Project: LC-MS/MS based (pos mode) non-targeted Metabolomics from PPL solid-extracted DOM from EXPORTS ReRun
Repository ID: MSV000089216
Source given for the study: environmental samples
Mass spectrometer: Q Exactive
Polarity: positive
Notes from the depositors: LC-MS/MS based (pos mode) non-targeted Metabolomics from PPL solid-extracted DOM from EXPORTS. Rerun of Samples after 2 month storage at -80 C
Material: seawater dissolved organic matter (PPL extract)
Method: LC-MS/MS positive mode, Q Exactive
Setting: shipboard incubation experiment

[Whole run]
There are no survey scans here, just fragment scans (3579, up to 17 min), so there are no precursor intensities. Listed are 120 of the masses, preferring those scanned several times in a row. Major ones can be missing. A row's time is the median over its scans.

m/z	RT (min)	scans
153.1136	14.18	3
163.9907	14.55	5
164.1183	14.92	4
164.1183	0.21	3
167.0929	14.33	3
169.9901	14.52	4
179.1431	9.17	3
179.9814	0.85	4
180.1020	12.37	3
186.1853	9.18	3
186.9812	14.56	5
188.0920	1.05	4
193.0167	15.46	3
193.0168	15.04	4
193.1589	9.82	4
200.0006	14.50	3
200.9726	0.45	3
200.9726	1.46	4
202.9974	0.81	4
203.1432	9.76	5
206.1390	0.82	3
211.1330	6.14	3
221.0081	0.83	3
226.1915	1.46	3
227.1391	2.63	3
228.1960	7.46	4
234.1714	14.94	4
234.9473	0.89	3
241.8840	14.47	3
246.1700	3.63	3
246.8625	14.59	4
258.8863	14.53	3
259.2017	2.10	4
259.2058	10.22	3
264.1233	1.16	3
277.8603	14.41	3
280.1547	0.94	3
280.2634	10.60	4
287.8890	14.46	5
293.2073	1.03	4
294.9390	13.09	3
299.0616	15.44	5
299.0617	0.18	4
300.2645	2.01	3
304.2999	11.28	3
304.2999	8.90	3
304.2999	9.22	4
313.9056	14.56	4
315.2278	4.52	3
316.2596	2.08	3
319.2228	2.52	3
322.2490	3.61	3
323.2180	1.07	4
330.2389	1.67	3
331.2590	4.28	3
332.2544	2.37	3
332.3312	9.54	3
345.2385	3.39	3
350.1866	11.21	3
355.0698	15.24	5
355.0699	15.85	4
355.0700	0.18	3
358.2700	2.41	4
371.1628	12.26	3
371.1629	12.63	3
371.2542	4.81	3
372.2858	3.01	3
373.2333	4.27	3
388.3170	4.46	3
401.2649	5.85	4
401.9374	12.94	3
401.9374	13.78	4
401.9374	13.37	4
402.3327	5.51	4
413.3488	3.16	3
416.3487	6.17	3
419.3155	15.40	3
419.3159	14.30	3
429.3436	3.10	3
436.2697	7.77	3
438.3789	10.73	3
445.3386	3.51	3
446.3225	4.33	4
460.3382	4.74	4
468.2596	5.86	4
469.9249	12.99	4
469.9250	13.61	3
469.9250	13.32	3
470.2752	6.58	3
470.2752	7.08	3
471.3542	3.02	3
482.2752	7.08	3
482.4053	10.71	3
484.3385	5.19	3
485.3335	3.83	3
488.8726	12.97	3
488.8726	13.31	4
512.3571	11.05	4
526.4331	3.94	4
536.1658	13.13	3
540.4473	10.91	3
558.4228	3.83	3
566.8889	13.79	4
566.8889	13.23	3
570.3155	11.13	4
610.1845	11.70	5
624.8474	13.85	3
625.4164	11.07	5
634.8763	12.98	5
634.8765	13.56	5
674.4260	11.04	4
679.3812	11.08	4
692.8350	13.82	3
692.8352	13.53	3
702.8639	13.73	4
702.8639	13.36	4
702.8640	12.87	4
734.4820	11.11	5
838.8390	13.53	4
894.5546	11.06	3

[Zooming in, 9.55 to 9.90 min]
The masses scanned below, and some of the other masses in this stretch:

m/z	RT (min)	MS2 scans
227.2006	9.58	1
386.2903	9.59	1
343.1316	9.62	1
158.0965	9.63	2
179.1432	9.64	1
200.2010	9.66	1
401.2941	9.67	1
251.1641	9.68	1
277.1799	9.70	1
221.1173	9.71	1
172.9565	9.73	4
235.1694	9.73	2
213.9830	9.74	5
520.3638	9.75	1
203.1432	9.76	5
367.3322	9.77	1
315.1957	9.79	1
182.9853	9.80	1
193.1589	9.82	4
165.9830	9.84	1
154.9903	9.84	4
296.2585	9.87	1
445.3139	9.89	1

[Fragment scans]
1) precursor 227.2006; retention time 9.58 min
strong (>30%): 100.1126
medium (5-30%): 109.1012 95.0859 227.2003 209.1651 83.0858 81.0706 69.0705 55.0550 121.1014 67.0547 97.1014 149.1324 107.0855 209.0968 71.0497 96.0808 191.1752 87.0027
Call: Likely formula C14H26O2 ([M+H]+, ion C14H27O2+).

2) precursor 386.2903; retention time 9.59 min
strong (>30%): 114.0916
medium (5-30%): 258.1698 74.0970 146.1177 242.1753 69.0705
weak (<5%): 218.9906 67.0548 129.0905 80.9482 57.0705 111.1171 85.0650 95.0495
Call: Likely formula C21H39NO5 ([M+H]+, ion C21H40NO5+). Likely class: Fatty Acyls.
Peak formulas, by exact mass:
m/z 69.0705 C5H9+
m/z 74.0970 C4H12N+
m/z 114.0916 C6H12NO+
m/z 146.1177 C7H16NO2+
m/z 242.1753 C13H24NO3+
m/z 258.1698 C13H24NO4+

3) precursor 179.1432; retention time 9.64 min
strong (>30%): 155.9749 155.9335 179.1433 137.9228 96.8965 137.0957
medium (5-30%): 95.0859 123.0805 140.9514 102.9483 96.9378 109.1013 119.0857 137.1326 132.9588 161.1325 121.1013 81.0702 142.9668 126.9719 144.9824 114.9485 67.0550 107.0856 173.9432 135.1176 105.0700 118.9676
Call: Ion formula C12H19O+; adduct and structure open. This ion alone may not settle the call.

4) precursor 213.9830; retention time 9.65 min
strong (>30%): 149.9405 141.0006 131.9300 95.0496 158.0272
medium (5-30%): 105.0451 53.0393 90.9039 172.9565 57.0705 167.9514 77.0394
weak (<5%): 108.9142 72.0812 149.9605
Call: Reads as inorganic or metal-containing ion. This scan alone may not settle the call.

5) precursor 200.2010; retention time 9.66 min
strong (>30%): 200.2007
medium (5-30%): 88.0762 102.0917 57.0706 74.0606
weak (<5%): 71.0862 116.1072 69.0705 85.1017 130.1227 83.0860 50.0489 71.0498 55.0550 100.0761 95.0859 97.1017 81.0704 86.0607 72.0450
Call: Likely Dodecanamide, CCCCCCCCCCCC(N)=O or a close isomer (C12H25NO, [M+H]+). Likely class: Fatty Acyls.
Peak formulas, by exact mass:
m/z 55.0550 C4H7+
m/z 57.0706 C4H9+
m/z 69.0705 C5H9+
m/z 71.0498 C4H7O+
m/z 71.0862 C5H11+
m/z 74.0606 C3H8NO+
m/z 83.0860 C6H11+
m/z 85.1017 C6H13+
m/z 88.0762 C4H10NO+
m/z 95.0859 C7H11+
m/z 100.0761 C5H10NO+
m/z 102.0917 C5H12NO+ (loss of C7H14)
m/z 116.1072 C6H14NO+ (loss of C6H12)
m/z 130.1227 C7H16NO+ (loss of C5H10)
m/z 200.2007 C12H26NO+ (precursor)

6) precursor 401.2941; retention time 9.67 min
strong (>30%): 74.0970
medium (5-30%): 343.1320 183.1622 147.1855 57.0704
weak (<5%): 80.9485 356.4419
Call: Fragments with one fitting formula: 74.0970 C4H12N+, 57.0704 C4H9+. Formula: undetermined. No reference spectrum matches.

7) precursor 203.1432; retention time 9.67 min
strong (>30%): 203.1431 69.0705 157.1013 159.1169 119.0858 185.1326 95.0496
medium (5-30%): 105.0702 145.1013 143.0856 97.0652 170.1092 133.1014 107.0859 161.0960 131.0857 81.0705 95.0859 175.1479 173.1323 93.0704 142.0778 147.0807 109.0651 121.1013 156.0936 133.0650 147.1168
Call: Ion formula C14H19O+; adduct and structure open.
Peak formulas, by exact mass:
m/z 69.0705 C5H9+
m/z 81.0705 C6H9+
m/z 93.0704 C7H9+
m/z 95.0496 C6H7O+
m/z 95.0859 C7H11+
m/z 97.0652 C6H9O+
m/z 105.0702 C8H9+ (loss of C6H10O)
m/z 107.0859 C8H11+ (loss of C6H8O)
m/z 109.0651 C7H9O+ (loss of C7H10)
m/z 119.0858 C9H11+ (loss of C5H8O)
m/z 121.1013 C9H13+ (loss of C5H6O)
m/z 131.0857 C10H11+ (loss of C4H8O)
m/z 133.0650 C9H9O+ (loss of C5H10)
m/z 133.1014 C10H13+ (loss of C4H6O)
m/z 142.0778 C11H10+•
m/z 143.0856 C11H11+ (loss of C3H8O)
m/z 145.1013 C11H13+ (loss of C3H6O)
m/z 147.0807 C10H11O+ (loss of C4H8)
m/z 147.1168 C11H15+ (loss of C3H4O)
m/z 156.0936 C12H12+•
m/z 157.1013 C12H13+ (loss of C2H6O)
m/z 159.1169 C12H15+ (loss of C2H4O)
m/z 161.0960 C11H13O+ (loss of C3H6)
m/z 170.1092 C13H14+•
m/z 173.1323 C13H17+ (loss of CH2O)
m/z 175.1479 C13H19+ (loss of CO)
m/z 185.1326 C14H17+ (loss of H2O)
m/z 203.1431 C14H19O+ (precursor)

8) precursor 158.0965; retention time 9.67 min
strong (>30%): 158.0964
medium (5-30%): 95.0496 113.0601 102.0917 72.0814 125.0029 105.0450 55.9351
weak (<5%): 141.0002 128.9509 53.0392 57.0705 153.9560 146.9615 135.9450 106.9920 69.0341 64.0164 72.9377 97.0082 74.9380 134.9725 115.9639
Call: Fragments with one fitting formula: 53.0392 C4H5+. Formula: undetermined. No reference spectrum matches.

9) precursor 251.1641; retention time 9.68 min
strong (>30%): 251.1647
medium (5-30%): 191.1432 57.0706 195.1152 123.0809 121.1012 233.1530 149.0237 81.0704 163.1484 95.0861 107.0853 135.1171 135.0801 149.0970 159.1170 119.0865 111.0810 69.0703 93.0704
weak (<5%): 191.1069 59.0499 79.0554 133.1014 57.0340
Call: Likely formula C15H22O3 ([M+H]+, ion C15H23O3+).
Peak formulas, by exact mass:
m/z 57.0340 C3H5O+
m/z 57.0706 C4H9+
m/z 59.0499 C3H7O+
m/z 69.0703 C5H9+
m/z 79.0554 C6H7+
m/z 81.0704 C6H9+
m/z 93.0704 C7H9+
m/z 95.0861 C7H11+
m/z 107.0853 C8H11+
m/z 111.0810 C7H11O+
m/z 119.0865 C9H11+
m/z 121.1012 C9H13+
m/z 123.0809 C8H11O+
m/z 133.1014 C10H13+
m/z 135.0801 C9H11O+
m/z 135.1171 C10H15+
m/z 149.0970 C10H13O+
m/z 159.1170 C12H15+ (loss of C3H8O3)
m/z 163.1484 C12H19+ (loss of C3H4O3)
m/z 191.1069 C12H15O2+ (loss of C3H8O)
m/z 191.1432 C13H19O+ (loss of C2H4O2)
m/z 251.1647 C15H23O3+ (precursor)
Chance of each structure for C15H22O3 [M+H]+:
0.07 (4-but-2-enoyl-3,5,5-trimethylcyclohex-2-en-1-yl) acetate, CC=CC(=O)C1C(C)=CC(OC(C)=O)CC1(C)C
0.04 3,5-Di-Tert-Butyl-4-Hydroxybenzoic Acid, CC(C)(C)c1cc(C(=O)O)cc(C(C)(C)C)c1O
0.89 something else

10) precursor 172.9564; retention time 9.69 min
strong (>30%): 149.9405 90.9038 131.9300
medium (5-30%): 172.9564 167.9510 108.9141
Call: Reads as inorganic or metal-containing ion.

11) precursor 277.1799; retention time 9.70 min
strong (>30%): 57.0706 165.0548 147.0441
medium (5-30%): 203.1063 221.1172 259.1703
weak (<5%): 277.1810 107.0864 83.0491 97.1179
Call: Likely 3,5-Di-tert-butyl-4-hydroxycinnamic acid, (E)-, CC(C)(C)c1cc(C=CC(=O)O)cc(C(C)(C)C)c1O (C17H24O3, [M+H]+). Likely class: Cinnamic acids and derivatives.
Peak formulas, by exact mass:
m/z 57.0706 C4H9+ from *C(C)(C)C
m/z 147.0441 C9H7O2+ coumaroyl acylium
m/z 165.0548 C9H9O3+
m/z 203.1063 C13H15O2+ (loss of C4H10O)
m/z 221.1172 C13H17O3+ from *c1cc(C=CC(=O)O)cc(C(C)(C)C)c1O
m/z 259.1703 C17H23O2+ (loss of H2O)
m/z 277.1810 C17H25O3+ (precursor)
Chance of each structure for C17H24O3 [M+H]+:
0.71 3,5-Di-tert-butyl-4-hydroxycinnamic acid, (E)-, CC(C)(C)c1cc(C=CC(=O)O)cc(C(C)(C)C)c1O
0.04 6,8-ditert-butyl-2-hydroxy-2,3-dihydrochromen-4-one, CC(C)(C)c1cc2c(c(C(C)(C)C)c1)OC(O)CC2=O
0.25 something else

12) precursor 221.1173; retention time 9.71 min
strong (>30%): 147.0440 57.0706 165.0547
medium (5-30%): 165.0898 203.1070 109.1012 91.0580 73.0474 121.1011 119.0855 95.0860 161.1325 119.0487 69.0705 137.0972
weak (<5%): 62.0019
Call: Likely formula C13H16O3 ([M+H]+, ion C13H17O3+). Likely class: Cinnamic acids and derivatives.
Peak formulas, by exact mass:
m/z 57.0706 C4H9+
m/z 69.0705 C5H9+
m/z 95.0860 C7H11+
m/z 109.1012 C8H13+
m/z 119.0487 C8H7O+
m/z 119.0855 C9H11+
m/z 121.1011 C9H13+
m/z 137.0972 C9H13O+ (loss of C4H4O2)
m/z 147.0440 C9H7O2+ (loss of C4H10O)
m/z 165.0547 C9H9O3+ (loss of C4H8)
m/z 203.1070 C13H15O2+ (loss of H2O)
Chance of each structure for C13H16O3 [M+H]+:
0.47 3-(3-tert-butyl-4-hydroxyphenyl)prop-2-enoic acid, CC(C)(C)c1cc(C=CC(=O)O)ccc1O
0.06 3-(4-butoxyphenyl)prop-2-enoic acid, CCCCOc1ccc(C=CC(=O)O)cc1
0.05 3-(5-tert-butyl-2-hydroxyphenyl)prop-2-enoic acid, CC(C)(C)c1ccc(O)c(C=CC(=O)O)c1
0.04 3-[4-(2-methylpropoxy)phenyl]prop-2-enoic acid, CC(C)COc1ccc(C=CC(=O)O)cc1
0.38 something else

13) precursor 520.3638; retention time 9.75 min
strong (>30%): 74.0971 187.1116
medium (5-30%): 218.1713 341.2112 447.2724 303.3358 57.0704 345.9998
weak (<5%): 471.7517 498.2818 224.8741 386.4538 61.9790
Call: Fragments with one fitting formula: 74.0971 C4H12N+, 57.0704 C4H9+. Formula: undetermined. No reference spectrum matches.

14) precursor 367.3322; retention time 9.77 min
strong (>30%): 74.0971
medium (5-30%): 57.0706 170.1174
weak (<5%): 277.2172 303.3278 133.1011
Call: Tentative composition C22H43N2O2+.
Peak formulas, by exact mass:
m/z 57.0706 C4H9+
m/z 74.0971 C4H12N+
m/z 170.1174 C9H16NO2+
Chance of each structure for C22H42N2O2 [M+H]+:
0.09 N',N'-diethyloctadec-9-enediamide, CCN(CC)C(=O)CCCCCCCC=CCCCCCCCC(N)=O
0.91 something else

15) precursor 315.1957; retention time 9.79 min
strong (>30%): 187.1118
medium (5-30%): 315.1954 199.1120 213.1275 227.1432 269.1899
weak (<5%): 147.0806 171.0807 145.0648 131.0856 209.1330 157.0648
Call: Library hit: 1,4a-dimethyl-9-oxo-7-propan-2-yl-3,4,10,10a-tetrahydro-2H-phenanthrene-1-carboxylic acid; C20H26O3; [M+H]+; CC(C)c1ccc2c(c1)C(=O)CC1C(C)(C(=O)O)CCCC21C. Class: Prenol lipids.
Peak formulas, by exact mass:
m/z 131.0856 C10H11+
m/z 145.0648 C10H9O+
m/z 147.0806 C10H11O+
m/z 171.0807 C12H11O+
m/z 187.1118 C13H15O+
m/z 199.1120 C14H15O+
m/z 209.1330 C16H17+
m/z 213.1275 C15H17O+
m/z 227.1432 C16H19O+ (loss of C4H8O2)
m/z 269.1899 C19H25O+ (loss of CH2O2)
m/z 315.1954 C20H27O3+ (precursor)

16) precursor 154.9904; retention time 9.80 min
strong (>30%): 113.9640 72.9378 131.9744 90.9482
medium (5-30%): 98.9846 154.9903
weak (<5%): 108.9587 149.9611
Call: Reads as inorganic or metal-containing ion.

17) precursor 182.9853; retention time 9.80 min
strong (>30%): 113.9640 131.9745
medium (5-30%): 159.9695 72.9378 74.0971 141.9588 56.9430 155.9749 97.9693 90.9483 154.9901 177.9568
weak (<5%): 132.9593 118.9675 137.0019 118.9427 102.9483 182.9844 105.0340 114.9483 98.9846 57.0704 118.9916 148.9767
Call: Reads as inorganic or metal-containing ion.

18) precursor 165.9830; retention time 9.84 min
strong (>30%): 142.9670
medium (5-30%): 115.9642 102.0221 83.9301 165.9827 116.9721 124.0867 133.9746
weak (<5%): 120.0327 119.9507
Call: Reads as inorganic or metal-containing ion.

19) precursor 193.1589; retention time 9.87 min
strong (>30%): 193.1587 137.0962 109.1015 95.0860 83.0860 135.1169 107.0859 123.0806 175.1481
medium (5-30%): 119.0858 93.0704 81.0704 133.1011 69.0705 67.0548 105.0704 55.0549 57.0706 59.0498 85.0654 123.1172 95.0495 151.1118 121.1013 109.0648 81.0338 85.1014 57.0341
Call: Likely formula C13H20O ([M+H]+, ion C13H21O+).
Peak formulas, by exact mass:
m/z 55.0549 C4H7+
m/z 57.0341 C3H5O+
m/z 57.0706 C4H9+
m/z 59.0498 C3H7O+
m/z 67.0548 C5H7+
m/z 69.0705 C5H9+
m/z 81.0338 C5H5O+
m/z 81.0704 C6H9+
m/z 83.0860 C6H11+
m/z 85.0654 C5H9O+
m/z 85.1014 C6H13+
m/z 93.0704 C7H9+
m/z 95.0495 C6H7O+ (loss of C7H14)
m/z 95.0860 C7H11+ (loss of C6H10O)
m/z 105.0704 C8H9+ (loss of C5H12O)
m/z 107.0859 C8H11+ (loss of C5H10O)
m/z 109.0648 C7H9O+ (loss of C6H12)
m/z 109.1015 C8H13+ (loss of C5H8O)
m/z 119.0858 C9H11+ (loss of C4H10O)
m/z 121.1013 C9H13+ (loss of C4H8O)
m/z 123.0806 C8H11O+ (loss of C5H10)
m/z 123.1172 C9H15+ (loss of C4H6O)
m/z 133.1011 C10H13+ (loss of C3H8O)
m/z 135.1169 C10H15+ (loss of C3H6O)
m/z 137.0962 C9H13O+ (loss of C4H8)
m/z 151.1118 C10H15O+ (loss of C3H6)
m/z 175.1481 C13H19+ (loss of H2O)
m/z 193.1587 C13H21O+ (precursor)
Chance of each structure for C13H20O [M+H]+:
0.29 beta-ionone, CC(=O)C=CC1=C(C)CCCC1(C)C
0.04 2-methyl-3-(2,6,6-trimethylcyclohex-2-en-1-yl)prop-2-enal, CC(C=O)=CC1C(C)=CCCC1(C)C
0.04 3a,6-dimethyl-6a-propan-2-yl-3,4-dihydro-1H-pentalen-2-one, CC1=CCC2(C)CC(=O)CC12C(C)C
0.03 CC(C)=C1CCC2(C)CC(=O)CC12C
0.60 something else

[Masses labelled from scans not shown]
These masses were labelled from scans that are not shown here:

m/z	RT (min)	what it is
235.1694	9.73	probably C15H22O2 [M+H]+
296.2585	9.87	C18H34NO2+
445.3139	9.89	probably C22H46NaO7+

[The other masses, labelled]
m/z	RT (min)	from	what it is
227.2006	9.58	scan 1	probably C14H26O2 [M+H]+
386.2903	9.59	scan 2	probably C21H39NO5 [M+H]+
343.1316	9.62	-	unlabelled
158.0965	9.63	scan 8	unlabelled
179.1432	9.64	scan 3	probably C12H19O+
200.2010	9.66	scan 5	likely Dodecanamide or an isomer, C12H25NO [M+H]+, usually a lab contaminant
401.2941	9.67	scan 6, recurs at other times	unlabelled (perhaps background, or a peak's tail)
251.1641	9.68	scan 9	probably C15H22O3 [M+H]+
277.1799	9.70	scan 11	likely 3,5-Di-tert-butyl-4-hydroxycinnamic acid, (E)-, C17H24O3 [M+H]+, usually a lab contaminant
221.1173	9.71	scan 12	probably C13H16O3 [M+H]+
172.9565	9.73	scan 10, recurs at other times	probably an inorganic or metal-containing ion (perhaps background, or a peak's tail)
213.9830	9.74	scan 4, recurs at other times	probably an inorganic or metal-containing ion (perhaps background, or a peak's tail)
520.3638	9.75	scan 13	unlabelled
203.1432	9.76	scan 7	C14H19O+
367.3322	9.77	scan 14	tentatively C22H43N2O2+
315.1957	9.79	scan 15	putatively 1,4a-dimethyl-9-oxo-7-propan-2-yl-3,4,10,10a-tetrahydro-2H-phenanthrene-1-carboxylic acid, C20H26O3 [M+H]+
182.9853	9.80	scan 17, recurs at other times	probably an inorganic or metal-containing ion (perhaps background, or a peak's tail)
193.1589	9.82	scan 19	probably C13H20O [M+H]+
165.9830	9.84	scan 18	probably an inorganic or metal-containing ion
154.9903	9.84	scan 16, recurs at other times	probably an inorganic or metal-containing ion (perhaps background, or a peak's tail)